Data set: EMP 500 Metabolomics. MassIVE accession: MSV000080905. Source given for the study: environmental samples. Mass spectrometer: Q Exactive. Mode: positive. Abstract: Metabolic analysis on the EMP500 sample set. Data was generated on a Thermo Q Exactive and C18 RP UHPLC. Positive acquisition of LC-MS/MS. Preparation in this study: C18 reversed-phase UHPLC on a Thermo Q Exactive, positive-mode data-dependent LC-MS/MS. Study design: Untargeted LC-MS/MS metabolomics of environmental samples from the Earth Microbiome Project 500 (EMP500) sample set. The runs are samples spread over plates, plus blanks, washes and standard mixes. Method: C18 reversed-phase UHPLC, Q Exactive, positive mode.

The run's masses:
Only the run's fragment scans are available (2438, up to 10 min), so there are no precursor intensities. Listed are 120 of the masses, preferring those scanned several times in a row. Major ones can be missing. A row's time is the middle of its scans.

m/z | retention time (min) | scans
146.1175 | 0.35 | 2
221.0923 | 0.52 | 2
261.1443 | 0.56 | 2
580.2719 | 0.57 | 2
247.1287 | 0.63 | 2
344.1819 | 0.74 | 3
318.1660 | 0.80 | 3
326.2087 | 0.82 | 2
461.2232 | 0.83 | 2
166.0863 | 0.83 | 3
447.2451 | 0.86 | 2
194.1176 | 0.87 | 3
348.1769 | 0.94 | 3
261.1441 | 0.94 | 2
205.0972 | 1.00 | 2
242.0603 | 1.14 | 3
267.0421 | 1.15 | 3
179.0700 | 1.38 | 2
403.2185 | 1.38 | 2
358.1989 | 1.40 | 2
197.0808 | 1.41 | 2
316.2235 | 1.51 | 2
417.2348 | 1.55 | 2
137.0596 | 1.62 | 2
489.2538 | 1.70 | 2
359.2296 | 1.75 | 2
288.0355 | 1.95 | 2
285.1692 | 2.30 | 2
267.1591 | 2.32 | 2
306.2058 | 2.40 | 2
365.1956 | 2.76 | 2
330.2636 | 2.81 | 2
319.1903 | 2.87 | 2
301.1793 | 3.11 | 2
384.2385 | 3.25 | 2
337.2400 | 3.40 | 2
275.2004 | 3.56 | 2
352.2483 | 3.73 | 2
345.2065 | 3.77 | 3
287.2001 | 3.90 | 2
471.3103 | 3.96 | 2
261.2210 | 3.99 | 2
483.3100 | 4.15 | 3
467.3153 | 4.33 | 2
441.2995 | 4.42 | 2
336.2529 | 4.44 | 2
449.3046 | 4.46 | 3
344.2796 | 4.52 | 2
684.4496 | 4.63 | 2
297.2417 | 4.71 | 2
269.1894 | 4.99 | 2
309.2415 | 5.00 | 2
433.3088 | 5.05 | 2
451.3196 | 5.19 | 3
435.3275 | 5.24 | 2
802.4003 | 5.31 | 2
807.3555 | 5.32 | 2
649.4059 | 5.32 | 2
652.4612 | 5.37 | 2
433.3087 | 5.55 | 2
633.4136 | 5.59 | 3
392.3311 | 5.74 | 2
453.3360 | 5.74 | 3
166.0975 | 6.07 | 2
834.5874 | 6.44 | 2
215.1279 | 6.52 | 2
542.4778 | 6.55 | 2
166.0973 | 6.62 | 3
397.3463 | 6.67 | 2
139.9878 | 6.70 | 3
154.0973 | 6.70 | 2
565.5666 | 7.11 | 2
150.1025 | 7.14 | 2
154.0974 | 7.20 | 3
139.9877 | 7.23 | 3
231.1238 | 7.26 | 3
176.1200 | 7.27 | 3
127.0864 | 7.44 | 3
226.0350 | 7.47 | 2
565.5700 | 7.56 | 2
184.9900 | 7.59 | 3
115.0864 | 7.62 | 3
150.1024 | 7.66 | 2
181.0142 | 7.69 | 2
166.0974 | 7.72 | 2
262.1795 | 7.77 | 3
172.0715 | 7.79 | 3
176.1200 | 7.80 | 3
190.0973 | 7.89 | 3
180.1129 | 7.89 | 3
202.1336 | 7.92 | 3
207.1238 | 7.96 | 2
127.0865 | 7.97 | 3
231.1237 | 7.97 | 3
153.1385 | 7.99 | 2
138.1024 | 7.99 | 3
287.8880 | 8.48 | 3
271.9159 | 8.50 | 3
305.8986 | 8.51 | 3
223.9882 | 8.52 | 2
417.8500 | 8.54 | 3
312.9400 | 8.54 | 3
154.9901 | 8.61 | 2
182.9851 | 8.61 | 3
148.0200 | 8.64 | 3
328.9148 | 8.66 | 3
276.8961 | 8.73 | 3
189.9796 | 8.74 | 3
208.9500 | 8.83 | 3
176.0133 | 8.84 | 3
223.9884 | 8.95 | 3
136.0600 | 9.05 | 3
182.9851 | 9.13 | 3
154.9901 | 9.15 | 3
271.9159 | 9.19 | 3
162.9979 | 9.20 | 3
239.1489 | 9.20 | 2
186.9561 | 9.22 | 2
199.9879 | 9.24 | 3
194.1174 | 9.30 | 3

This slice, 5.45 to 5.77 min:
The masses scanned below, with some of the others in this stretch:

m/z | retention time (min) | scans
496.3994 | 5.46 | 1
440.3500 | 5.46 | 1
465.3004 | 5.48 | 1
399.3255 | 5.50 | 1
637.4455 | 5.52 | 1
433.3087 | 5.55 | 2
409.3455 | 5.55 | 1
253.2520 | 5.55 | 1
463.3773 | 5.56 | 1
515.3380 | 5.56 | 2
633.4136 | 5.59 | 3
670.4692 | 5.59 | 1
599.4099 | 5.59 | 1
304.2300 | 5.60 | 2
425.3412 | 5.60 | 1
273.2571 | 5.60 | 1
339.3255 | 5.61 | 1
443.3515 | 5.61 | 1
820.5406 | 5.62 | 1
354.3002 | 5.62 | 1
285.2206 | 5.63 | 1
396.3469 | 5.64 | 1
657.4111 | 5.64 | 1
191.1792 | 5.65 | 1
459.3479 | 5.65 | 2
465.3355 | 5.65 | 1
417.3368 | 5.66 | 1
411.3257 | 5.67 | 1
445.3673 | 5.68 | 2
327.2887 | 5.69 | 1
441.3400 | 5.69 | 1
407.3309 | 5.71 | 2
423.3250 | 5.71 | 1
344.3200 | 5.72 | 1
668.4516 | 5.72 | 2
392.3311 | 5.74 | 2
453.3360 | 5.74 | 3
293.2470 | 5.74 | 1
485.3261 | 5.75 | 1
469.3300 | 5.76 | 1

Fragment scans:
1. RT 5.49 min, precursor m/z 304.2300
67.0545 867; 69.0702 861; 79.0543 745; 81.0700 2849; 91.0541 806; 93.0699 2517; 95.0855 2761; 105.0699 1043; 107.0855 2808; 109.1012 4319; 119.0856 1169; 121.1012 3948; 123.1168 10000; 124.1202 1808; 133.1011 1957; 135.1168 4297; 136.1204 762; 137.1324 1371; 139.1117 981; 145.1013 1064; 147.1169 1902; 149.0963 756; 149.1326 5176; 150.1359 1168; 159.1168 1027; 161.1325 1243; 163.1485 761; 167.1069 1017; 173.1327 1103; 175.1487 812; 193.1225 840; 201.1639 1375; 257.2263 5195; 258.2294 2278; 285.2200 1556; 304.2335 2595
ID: Low-mass fragments fit 95.0855 C7H11+, 93.0699 C7H9+, 91.0541 C7H7+, 81.0700 C6H9+, 79.0543 C6H7+, 69.0702 C5H9+, 67.0545 C5H7+.

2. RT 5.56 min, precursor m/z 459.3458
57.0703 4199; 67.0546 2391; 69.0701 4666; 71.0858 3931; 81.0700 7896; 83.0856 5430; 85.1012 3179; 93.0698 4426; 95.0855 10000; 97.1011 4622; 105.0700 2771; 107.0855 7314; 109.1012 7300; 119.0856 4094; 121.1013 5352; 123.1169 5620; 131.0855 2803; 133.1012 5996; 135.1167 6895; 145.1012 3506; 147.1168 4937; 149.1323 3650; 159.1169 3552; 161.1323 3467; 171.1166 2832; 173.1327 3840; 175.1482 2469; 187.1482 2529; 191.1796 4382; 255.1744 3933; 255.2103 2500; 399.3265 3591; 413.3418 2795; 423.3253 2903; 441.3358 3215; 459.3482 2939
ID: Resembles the [M+H-H2O]+ spectrum of cholestan-6-oxo-3,5-diol (LMST01010126) (CC(C)CCCC(C)C1CCC2C3CC(=O)C4(O)CC(O)CCC4(C)C3CCC12C, m/z 401.3414); the precursor differs by +C2H2O2. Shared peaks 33, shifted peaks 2. Ion formula C29H47O4+. Treat the relationship as a lead only.
Assigned peaks:
  57.0703 C4H9+
  67.0546 C5H7+
  69.0701 C5H9+
  71.0858 C5H11+
  81.0700 C6H9+
  83.0856 C6H11+
  93.0698 C7H9+
  95.0855 C7H11+
  97.1011 C7H13+
  105.0700 C8H9+
  107.0855 C8H11+
  109.1012 C8H13+
  119.0856 C9H11+
  123.1169 C9H15+
  131.0855 C10H11+
  149.1323 C11H17+
  161.1323 C12H17+
  171.1166 C13H15+
  173.1327 C13H17+
  187.1482 C14H19+
  423.3253 C29H43O2+ loss of 2 H2O
  441.3358 C29H45O3+ loss of H2O
  459.3482 precursor

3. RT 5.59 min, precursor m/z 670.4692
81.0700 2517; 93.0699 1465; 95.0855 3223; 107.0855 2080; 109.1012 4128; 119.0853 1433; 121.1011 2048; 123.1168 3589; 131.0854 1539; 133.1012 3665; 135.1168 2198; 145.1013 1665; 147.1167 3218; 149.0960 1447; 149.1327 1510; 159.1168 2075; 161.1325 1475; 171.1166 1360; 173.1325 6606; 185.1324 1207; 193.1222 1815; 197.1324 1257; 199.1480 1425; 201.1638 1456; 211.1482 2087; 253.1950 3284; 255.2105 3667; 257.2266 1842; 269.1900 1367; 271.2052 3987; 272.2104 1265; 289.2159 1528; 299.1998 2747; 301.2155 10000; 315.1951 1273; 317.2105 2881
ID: C40H64NO7+; most likely C40H60O7 as [M+NH4]+. No structure assigned. Estimated probability 0.85.
Assigned peaks:
  81.0700 C6H9+
  93.0699 C7H9+
  95.0855 C7H11+
  107.0855 C8H11+
  109.1012 C8H13+
  119.0853 C9H11+
  123.1168 C9H15+
  131.0854 C10H11+
  149.0960 C10H13O+
  149.1327 C11H17+
  161.1325 C12H17+
  171.1166 C13H15+
  173.1325 C13H17+
  185.1324 C14H17+
  193.1222 C12H17O2+
  197.1324 C15H17+
  199.1480 C15H19+
  201.1638 C15H21+
  211.1482 C16H19+
  253.1950 C19H25+
  255.2105 C19H27+
  257.2266 C19H29+
  269.1900 C19H25O+
  271.2052 C19H27O+
  289.2159 C19H29O2+
  299.1998 C20H27O2+
  301.2155 C20H29O2+
  315.1951 C20H27O3+
  317.2105 C20H29O3+

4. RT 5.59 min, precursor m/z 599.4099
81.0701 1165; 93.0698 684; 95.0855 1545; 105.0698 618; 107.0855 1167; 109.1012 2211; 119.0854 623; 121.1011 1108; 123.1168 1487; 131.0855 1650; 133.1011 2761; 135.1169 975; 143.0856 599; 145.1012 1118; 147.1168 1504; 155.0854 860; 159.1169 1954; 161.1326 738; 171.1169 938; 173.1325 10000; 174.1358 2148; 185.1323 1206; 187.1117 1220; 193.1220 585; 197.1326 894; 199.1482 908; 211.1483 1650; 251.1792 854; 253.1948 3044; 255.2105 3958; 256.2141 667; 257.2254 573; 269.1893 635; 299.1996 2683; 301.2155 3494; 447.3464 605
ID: Best ion formula, uncertain: C40H55O4+. This scan alone may not settle the call. Estimated probability 0.74.
Assigned peaks:
  81.0701 C6H9+
  93.0698 C7H9+
  95.0855 C7H11+
  105.0698 C8H9+
  107.0855 C8H11+
  109.1012 C8H13+
  119.0854 C9H11+
  123.1168 C9H15+
  131.0855 C10H11+
  143.0856 C11H11+
  155.0854 C12H11+
  161.1326 C12H17+
  171.1169 C13H15+
  173.1325 C13H17+
  185.1323 C14H17+
  187.1117 C13H15O+
  193.1220 C12H17O2+
  197.1326 C15H17+
  199.1482 C15H19+
  211.1483 C16H19+
  251.1792 C19H23+
  253.1948 C19H25+
  255.2105 C19H27+
  257.2254 C19H29+
  269.1893 C19H25O+
  299.1996 C20H27O2+
  301.2155 C20H29O2+
  447.3464 C28H47O4+ loss of C12H8

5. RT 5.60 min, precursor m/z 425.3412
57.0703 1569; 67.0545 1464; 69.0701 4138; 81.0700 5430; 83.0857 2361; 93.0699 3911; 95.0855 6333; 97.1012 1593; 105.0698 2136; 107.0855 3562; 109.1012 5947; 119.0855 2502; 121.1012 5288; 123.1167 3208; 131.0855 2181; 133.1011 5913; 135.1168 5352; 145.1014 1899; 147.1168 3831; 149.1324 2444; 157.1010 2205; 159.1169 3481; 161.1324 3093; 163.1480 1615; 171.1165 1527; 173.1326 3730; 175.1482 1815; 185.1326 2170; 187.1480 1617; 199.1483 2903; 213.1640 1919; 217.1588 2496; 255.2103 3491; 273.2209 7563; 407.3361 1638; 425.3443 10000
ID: Composition C29H45O2+; not identified further. Estimated probability 1.00.
Assigned peaks:
  57.0703 C4H9+
  67.0545 C5H7+
  69.0701 C5H9+
  81.0700 C6H9+
  83.0857 C6H11+
  93.0699 C7H9+
  95.0855 C7H11+
  97.1012 C7H13+
  105.0698 C8H9+
  107.0855 C8H11+
  109.1012 C8H13+
  119.0855 C9H11+
  123.1167 C9H15+
  131.0855 C10H11+
  149.1324 C11H17+
  157.1010 C12H13+
  161.1324 C12H17+
  163.1480 C12H19+
  171.1165 C13H15+
  173.1326 C13H17+
  175.1482 C13H19+
  185.1326 C14H17+
  187.1480 C14H19+
  199.1483 C15H19+
  213.1640 C16H21+
  217.1588 C15H21O+
  255.2103 C19H27+ loss of C10H18O2
  273.2209 C19H29O+ loss of C10H16O
  425.3443 precursor

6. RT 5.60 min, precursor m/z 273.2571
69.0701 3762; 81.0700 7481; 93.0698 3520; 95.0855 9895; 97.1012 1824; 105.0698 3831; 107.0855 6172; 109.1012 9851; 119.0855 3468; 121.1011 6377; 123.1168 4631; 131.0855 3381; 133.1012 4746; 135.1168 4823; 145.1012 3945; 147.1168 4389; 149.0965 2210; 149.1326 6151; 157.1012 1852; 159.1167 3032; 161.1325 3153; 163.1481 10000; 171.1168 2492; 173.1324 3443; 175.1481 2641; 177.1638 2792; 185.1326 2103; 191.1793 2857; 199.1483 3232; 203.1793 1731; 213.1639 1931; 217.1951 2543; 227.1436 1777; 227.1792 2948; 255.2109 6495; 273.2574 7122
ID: Composition C20H33+; not identified further. Estimated probability 1.00.
Assigned peaks:
  69.0701 C5H9+
  81.0700 C6H9+ loss of C14H24
  93.0698 C7H9+ loss of C13H24
  95.0855 C7H11+ loss of C13H22
  97.1012 C7H13+ loss of C13H20
  105.0698 C8H9+ loss of C12H24
  107.0855 C8H11+ loss of C12H22
  109.1012 C8H13+ loss of C12H20
  119.0855 C9H11+ loss of C11H22
  123.1168 C9H15+ loss of C11H18
  131.0855 C10H11+ loss of C10H22
  149.1326 C11H17+ loss of C9H16
  161.1325 C12H17+ loss of C8H16
  163.1481 C12H19+ loss of C8H14
  173.1324 C13H17+ loss of C7H16
  175.1481 C13H19+ loss of C7H14
  177.1638 C13H21+ loss of C7H12
  191.1793 C14H23+ loss of C6H10
  203.1793 C15H23+ loss of C5H10
  217.1951 C16H25+ loss of C4H8
  273.2574 precursor

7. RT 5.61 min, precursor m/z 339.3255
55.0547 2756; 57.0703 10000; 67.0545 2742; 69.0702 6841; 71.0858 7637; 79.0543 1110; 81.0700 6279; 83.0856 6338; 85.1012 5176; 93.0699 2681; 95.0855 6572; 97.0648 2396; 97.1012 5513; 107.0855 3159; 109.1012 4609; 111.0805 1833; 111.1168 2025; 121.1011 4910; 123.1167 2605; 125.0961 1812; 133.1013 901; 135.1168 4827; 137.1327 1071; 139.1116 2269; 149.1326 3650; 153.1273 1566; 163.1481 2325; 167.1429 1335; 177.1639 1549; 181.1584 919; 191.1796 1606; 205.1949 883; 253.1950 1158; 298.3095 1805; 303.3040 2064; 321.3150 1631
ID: C22H43O2+; most likely C22H44O3 as [M+H-H2O]+. No structure assigned. Estimated probability 0.83.
Assigned peaks:
  55.0547 C4H7+
  57.0703 C4H9+
  67.0545 C5H7+
  69.0702 C5H9+
  71.0858 C5H11+
  79.0543 C6H7+
  81.0700 C6H9+
  83.0856 C6H11+
  85.1012 C6H13+
  93.0699 C7H9+
  95.0855 C7H11+
  97.0648 C6H9O+
  97.1012 C7H13+
  107.0855 C8H11+
  109.1012 C8H13+
  111.0805 C7H11O+
  111.1168 C8H15+
  123.1167 C9H15+
  125.0961 C8H13O+
  137.1327 C10H17+
  139.1116 C9H15O+
  149.1326 C11H17+
  153.1273 C10H17O+ loss of C12H26O
  163.1481 C12H19+
  167.1429 C11H19O+ loss of C11H24O
  177.1639 C13H21+
  181.1584 C12H21O+ loss of C10H22O
  303.3040 C22H39+ loss of 2 H2O
  321.3150 C22H41O+ loss of H2O

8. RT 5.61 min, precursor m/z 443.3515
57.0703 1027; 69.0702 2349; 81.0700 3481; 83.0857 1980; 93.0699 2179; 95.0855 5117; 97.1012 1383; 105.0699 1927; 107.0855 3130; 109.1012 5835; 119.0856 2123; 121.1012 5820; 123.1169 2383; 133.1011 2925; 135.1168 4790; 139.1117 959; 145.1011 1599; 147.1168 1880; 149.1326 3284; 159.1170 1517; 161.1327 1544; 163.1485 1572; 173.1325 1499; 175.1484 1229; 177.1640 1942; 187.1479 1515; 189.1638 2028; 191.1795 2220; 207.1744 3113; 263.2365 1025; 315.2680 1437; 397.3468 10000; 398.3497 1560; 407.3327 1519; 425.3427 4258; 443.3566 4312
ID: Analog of Ursolic acid (CC1CCC2(C(=O)O)CCC3(C)C(=CCC4C5(C)CCC(O)C(C)(C)C5CCC43C)C2C1C); mass difference -14.0157, -CH2. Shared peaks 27, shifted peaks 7. Ion C29H47O3+, neutral C29H46O3. Suggests one CH2 fewer (demethylated form or lower homolog). The scaffold is a hypothesis.
Assigned peaks:
  57.0703 C4H9+
  69.0702 C5H9+
  81.0700 C6H9+
  83.0857 C6H11+
  93.0699 C7H9+
  95.0855 C7H11+
  97.1012 C7H13+
  105.0699 C8H9+
  107.0855 C8H11+
  109.1012 C8H13+
  119.0856 C9H11+
  123.1169 C9H15+
  149.1326 C11H17+
  161.1327 C12H17+
  163.1485 C12H19+
  173.1325 C13H17+
  175.1484 C13H19+
  177.1640 C13H21+
  187.1479 C14H19+
  189.1638 C14H21+
  191.1795 C14H23+
  207.1744 C14H23O+
  315.2680 C22H35O+ loss of C7H12O2
  397.3468 C28H45O+ loss of CH2O2
  425.3427 C29H45O2+ loss of H2O
  443.3566 precursor

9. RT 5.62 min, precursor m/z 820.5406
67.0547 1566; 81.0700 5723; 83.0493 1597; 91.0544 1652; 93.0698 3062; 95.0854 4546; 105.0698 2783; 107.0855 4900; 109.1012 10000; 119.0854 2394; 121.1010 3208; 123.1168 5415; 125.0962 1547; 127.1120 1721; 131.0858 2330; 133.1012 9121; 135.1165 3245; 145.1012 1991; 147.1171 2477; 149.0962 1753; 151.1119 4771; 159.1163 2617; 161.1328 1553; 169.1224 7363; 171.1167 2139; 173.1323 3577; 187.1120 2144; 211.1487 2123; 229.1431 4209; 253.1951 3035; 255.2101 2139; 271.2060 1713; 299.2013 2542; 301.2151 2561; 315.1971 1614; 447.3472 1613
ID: Composition C42H78NO14+; not identified further. Estimated probability 0.92.
Assigned peaks:
  67.0547 C5H7+
  81.0700 C6H9+
  83.0493 C5H7O+
  91.0544 C7H7+
  93.0698 C7H9+
  95.0854 C7H11+
  105.0698 C8H9+
  107.0855 C8H11+
  109.1012 C8H13+
  119.0854 C9H11+
  123.1168 C9H15+
  125.0962 C8H13O+
  127.1120 C8H15O+
  131.0858 C10H11+
  149.0962 C10H13O+
  151.1119 C10H15O+
  161.1328 C12H17+
  169.1224 C10H17O2+
  171.1167 C13H15+
  173.1323 C13H17+
  187.1120 C13H15O+
  211.1487 C16H19+
  229.1431 C12H21O4+
  253.1951 C19H25+
  255.2101 C19H27+
  271.2060 C19H27O+
  299.2013 C20H27O2+
  301.2151 C20H29O2+
  315.1971 C20H27O3+
  447.3472 C28H47O4+

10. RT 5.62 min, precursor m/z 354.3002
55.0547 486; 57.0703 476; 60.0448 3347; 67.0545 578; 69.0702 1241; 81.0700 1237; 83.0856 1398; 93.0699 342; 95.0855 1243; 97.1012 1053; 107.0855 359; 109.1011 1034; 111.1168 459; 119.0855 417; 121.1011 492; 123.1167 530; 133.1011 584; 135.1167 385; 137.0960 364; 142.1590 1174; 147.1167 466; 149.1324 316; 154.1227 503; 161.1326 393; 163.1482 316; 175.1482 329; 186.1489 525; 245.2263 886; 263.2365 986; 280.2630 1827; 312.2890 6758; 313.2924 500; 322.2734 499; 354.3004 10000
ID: C21H40NO3+; most likely C21H39NO3 as [M+H]+. No structure assigned. Estimated probability 0.77. Class: Fatty Acyls.
Structure candidates, most likely first:
  methyl 10-acetamido-9-hydroxyoctadecanoate, CCCCCCCCC(NC(C)=O)C(O)CCCCCCCC(=O)OC as [M+H-H2O]+: 18%
  CCCCCCCCC1N=C(C)OC1CCCCCCCC(=O)OC as [M+H]+: 8%
  methyl 8-[(2S,3R)-1-acetyl-3-octylaziridin-2-yl]octanoate, CCCCCCCCC1C(CCCCCCCC(=O)OC)N1C(C)=O as [M+H]+: 7%
  CCCCCCCCC1OC(C)=NC1CCCCCCCC(=O)OC as [M+H]+: 6%
  none of these: 61%
Assigned peaks:
  55.0547 C4H7+
  57.0703 C4H9+
  60.0448 C2H6NO+
  67.0545 C5H7+
  69.0702 C5H9+
  81.0700 C6H9+
  83.0856 C6H11+
  93.0699 C7H9+
  95.0855 C7H11+
  97.1012 C7H13+
  107.0855 C8H11+
  109.1011 C8H13+
  111.1168 C8H15+
  119.0855 C9H11+
  123.1167 C9H15+
  137.0960 C9H13O+
  142.1590 C9H20N+
  149.1324 C11H17+
  154.1227 C9H16NO+
  161.1326 C12H17+
  163.1482 C12H19+ loss of C9H21NO3
  175.1482 C13H19+
  186.1489 C10H20NO2+ loss of C11H20O
  245.2263 C18H29+
  263.2365 C18H31O+ loss of C3H9NO2
  280.2630 C18H34NO+ loss of C3H6O2
  312.2890 C19H38NO2+ loss of C2H2O
  322.2734 C20H36NO2+ loss of CH4O
  354.3004 precursor

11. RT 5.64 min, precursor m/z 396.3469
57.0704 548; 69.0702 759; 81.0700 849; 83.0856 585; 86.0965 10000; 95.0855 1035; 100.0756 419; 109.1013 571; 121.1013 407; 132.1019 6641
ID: C24H46NO3+; most likely C24H45NO3 as [M+H]+. No structure assigned. Estimated probability 0.94. Class: Carboxylic acids and derivatives.
Assigned peaks:
  57.0704 C4H9+
  69.0702 C5H9+
  81.0700 C6H9+
  83.0856 C6H11+
  86.0965 C5H12N+
  95.0855 C7H11+
  100.0756 C5H10NO+
  109.1013 C8H13+
  132.1019 C6H14NO2+

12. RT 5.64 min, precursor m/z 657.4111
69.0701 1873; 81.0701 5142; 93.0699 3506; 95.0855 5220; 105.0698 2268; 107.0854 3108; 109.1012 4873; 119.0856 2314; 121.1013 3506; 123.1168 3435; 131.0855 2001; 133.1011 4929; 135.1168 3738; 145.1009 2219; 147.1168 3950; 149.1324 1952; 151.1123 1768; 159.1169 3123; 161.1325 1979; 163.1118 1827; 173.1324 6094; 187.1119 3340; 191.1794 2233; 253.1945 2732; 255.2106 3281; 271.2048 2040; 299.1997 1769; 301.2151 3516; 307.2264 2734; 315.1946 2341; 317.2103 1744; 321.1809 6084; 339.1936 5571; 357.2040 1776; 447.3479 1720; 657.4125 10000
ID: Best ion formula, uncertain: C40H58NaO6+. Estimated probability 0.69.
Structure candidates for C40H58O6 [M+Na]+, most likely first:
  C=C1CCC2C(C)(C)CCCC2(C)C1CC=C(C=O)CC(=O)OC1OC(=O)C(=CCC2C(=C)CCC3C(C)(C)CCCC23C)C1O: 8%
  C=C1CCC2C(C)(C)CCCC2(C)C1CC=C(CC=O)C(=O)OC1COC(=O)C1=CCC1C(=C)CCC2C(C)(CO)CCCC12C (in silico): 3%
  none of these: 89%
Assigned peaks:
  69.0701 C5H9+
  81.0701 C6H9+
  93.0699 C7H9+
  95.0855 C7H11+
  105.0698 C8H9+
  107.0854 C8H11+
  109.1012 C8H13+
  119.0856 C9H11+
  123.1168 C9H15+
  131.0855 C10H11+
  149.1324 C11H17+
  151.1123 C10H15O+
  161.1325 C12H17+
  163.1118 C11H15O+
  173.1324 C13H17+
  187.1119 C13H15O+
  191.1794 C14H23+
  253.1945 C19H25+
  255.2106 C19H27+
  307.2264 C19H31O3+
  321.1809 C20H26NaO2+
  339.1936 C20H28NaO3+
  357.2040 C20H30NaO4+
  447.3479 C28H47O4+
  657.4125 precursor

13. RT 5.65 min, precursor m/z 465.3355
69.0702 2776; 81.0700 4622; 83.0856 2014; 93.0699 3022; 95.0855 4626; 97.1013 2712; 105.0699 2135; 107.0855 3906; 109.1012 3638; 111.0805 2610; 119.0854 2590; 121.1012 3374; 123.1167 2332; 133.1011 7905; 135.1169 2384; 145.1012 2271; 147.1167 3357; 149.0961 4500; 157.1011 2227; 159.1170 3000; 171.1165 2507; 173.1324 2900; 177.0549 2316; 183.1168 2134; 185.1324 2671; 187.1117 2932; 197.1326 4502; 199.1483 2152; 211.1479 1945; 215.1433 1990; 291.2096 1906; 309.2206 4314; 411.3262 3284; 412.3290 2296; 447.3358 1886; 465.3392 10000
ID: Best ion formula, uncertain: C31H45O3+. Estimated probability 0.83.
Assigned peaks:
  69.0702 C5H9+
  81.0700 C6H9+
  83.0856 C6H11+
  93.0699 C7H9+
  95.0855 C7H11+
  97.1013 C7H13+
  105.0699 C8H9+
  107.0855 C8H11+
  109.1012 C8H13+
  111.0805 C7H11O+
  119.0854 C9H11+
  123.1167 C9H15+
  149.0961 C10H13O+
  157.1011 C12H13+
  171.1165 C13H15+
  173.1324 C13H17+
  177.0549 C10H9O3+
  183.1168 C14H15+
  185.1324 C14H17+
  187.1117 C13H15O+
  197.1326 C15H17+
  199.1483 C15H19+
  211.1479 C16H19+
  215.1433 C15H19O+
  291.2096 C22H27+ loss of C9H18O3
  309.2206 C22H29O+ loss of C9H16O2
  411.3262 C28H43O2+ loss of C3H2O
  465.3392 precursor

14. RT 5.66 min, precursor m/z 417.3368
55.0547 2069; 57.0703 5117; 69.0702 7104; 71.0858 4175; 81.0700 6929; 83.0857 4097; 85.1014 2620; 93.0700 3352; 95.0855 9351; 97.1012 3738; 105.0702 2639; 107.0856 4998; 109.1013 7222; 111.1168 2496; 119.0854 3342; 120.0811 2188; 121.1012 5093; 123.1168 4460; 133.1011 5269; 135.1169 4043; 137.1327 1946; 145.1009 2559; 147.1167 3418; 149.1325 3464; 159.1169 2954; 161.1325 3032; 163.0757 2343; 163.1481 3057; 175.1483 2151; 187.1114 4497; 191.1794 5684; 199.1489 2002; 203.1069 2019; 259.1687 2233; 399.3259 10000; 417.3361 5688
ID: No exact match. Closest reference: 7alpha-Hydroxycholesterol, CC(C)CCCC(C)C1CCC2C3C(O)C=C4CC(O)CCC4(C)C3CCC12C ([M+H-H2O]+ 385.3465), shifted by +31.9898 (+O2). (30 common, 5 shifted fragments) Ion formula C27H45O3+. The link is tentative.
Assigned peaks:
  55.0547 C4H7+
  57.0703 C4H9+
  69.0702 C5H9+
  71.0858 C5H11+
  81.0700 C6H9+
  83.0857 C6H11+
  93.0700 C7H9+
  95.0855 C7H11+
  97.1012 C7H13+
  105.0702 C8H9+
  107.0856 C8H11+
  109.1013 C8H13+
  111.1168 C8H15+
  119.0854 C9H11+
  123.1168 C9H15+
  137.1327 C10H17+
  149.1325 C11H17+
  161.1325 C12H17+
  163.0757 C10H11O2+
  163.1481 C12H19+
  175.1483 C13H19+
  199.1489 C15H19+
  203.1069 C13H15O2+
  259.1687 C17H23O2+ loss of C10H22O
  399.3259 C27H43O2+ loss of H2O
  417.3361 precursor

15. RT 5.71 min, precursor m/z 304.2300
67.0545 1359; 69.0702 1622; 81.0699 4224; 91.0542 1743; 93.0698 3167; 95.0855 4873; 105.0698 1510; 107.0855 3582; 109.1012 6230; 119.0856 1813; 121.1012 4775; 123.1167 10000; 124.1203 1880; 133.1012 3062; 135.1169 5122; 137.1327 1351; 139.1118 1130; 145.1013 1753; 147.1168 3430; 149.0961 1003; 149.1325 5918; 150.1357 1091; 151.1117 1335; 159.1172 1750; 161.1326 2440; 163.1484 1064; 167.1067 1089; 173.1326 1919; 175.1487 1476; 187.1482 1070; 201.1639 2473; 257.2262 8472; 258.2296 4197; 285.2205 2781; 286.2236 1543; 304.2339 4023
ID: Low-mass fragments fit 95.0855 C7H11+, 93.0698 C7H9+, 91.0542 C7H7+, 81.0699 C6H9+, 69.0702 C5H9+, 67.0545 C5H7+. Often a marker: 91.0542 (benzyl or tropylium); isomers are possible.

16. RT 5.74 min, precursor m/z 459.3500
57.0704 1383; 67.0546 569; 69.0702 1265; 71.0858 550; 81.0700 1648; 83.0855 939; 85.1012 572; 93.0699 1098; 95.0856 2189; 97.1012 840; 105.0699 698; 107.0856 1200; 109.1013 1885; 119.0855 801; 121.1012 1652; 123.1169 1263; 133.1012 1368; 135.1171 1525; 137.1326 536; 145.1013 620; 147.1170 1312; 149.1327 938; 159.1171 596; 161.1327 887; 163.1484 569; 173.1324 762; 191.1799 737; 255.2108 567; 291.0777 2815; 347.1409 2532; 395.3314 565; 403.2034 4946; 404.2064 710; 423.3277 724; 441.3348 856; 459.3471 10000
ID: Low-mass fragments fit 173.1324 C13H17+, 163.1484 C12H19+, 161.1327 C12H17+, 149.1327 C11H17+, 137.1326 C10H17+, 123.1169 C9H15+, 119.0855 C9H11+, 109.1013 C8H13+, 107.0856 C8H11+, 105.0699 C8H9+, 97.1012 C7H13+, 95.0856 C7H11+, 93.0699 C7H9+, 85.1012 C6H13+, 83.0855 C6H11+, 81.0700 C6H9+, 71.0858 C5H11+, 69.0702 C5H9+, 67.0546 C5H7+, 57.0704 C4H9+.

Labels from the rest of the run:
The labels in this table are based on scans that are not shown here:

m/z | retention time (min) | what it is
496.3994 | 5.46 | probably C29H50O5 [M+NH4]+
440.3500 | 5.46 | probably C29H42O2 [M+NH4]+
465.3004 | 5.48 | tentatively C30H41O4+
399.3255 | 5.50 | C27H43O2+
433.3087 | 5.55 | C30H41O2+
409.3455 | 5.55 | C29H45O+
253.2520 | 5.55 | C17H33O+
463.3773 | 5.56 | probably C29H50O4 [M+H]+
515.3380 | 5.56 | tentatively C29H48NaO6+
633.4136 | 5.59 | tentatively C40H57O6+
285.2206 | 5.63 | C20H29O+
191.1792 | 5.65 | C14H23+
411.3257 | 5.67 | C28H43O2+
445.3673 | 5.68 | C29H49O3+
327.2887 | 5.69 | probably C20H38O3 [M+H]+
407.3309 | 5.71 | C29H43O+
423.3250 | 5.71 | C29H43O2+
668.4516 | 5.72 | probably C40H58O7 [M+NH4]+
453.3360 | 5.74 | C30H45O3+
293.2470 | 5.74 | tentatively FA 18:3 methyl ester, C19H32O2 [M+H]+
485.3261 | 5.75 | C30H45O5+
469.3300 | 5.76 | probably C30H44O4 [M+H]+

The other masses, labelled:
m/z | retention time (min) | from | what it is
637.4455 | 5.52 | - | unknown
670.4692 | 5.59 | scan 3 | probably C40H60O7 [M+NH4]+
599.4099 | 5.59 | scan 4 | tentatively C40H55O4+
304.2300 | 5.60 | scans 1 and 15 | unknown
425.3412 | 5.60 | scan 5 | C29H45O2+
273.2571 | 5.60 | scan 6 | C20H33+
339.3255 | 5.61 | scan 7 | probably C22H44O3 [M+H-H2O]+
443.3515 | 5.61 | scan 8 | C29H47O3+
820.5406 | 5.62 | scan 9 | C42H78NO14+
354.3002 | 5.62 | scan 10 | probably C21H39NO3 [M+H]+
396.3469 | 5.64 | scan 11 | probably C24H45NO3 [M+H]+
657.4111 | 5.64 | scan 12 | tentatively C40H58NaO6+
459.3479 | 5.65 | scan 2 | C29H47O4+
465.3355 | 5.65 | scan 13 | tentatively C31H45O3+
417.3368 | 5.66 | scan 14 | C27H45O3+
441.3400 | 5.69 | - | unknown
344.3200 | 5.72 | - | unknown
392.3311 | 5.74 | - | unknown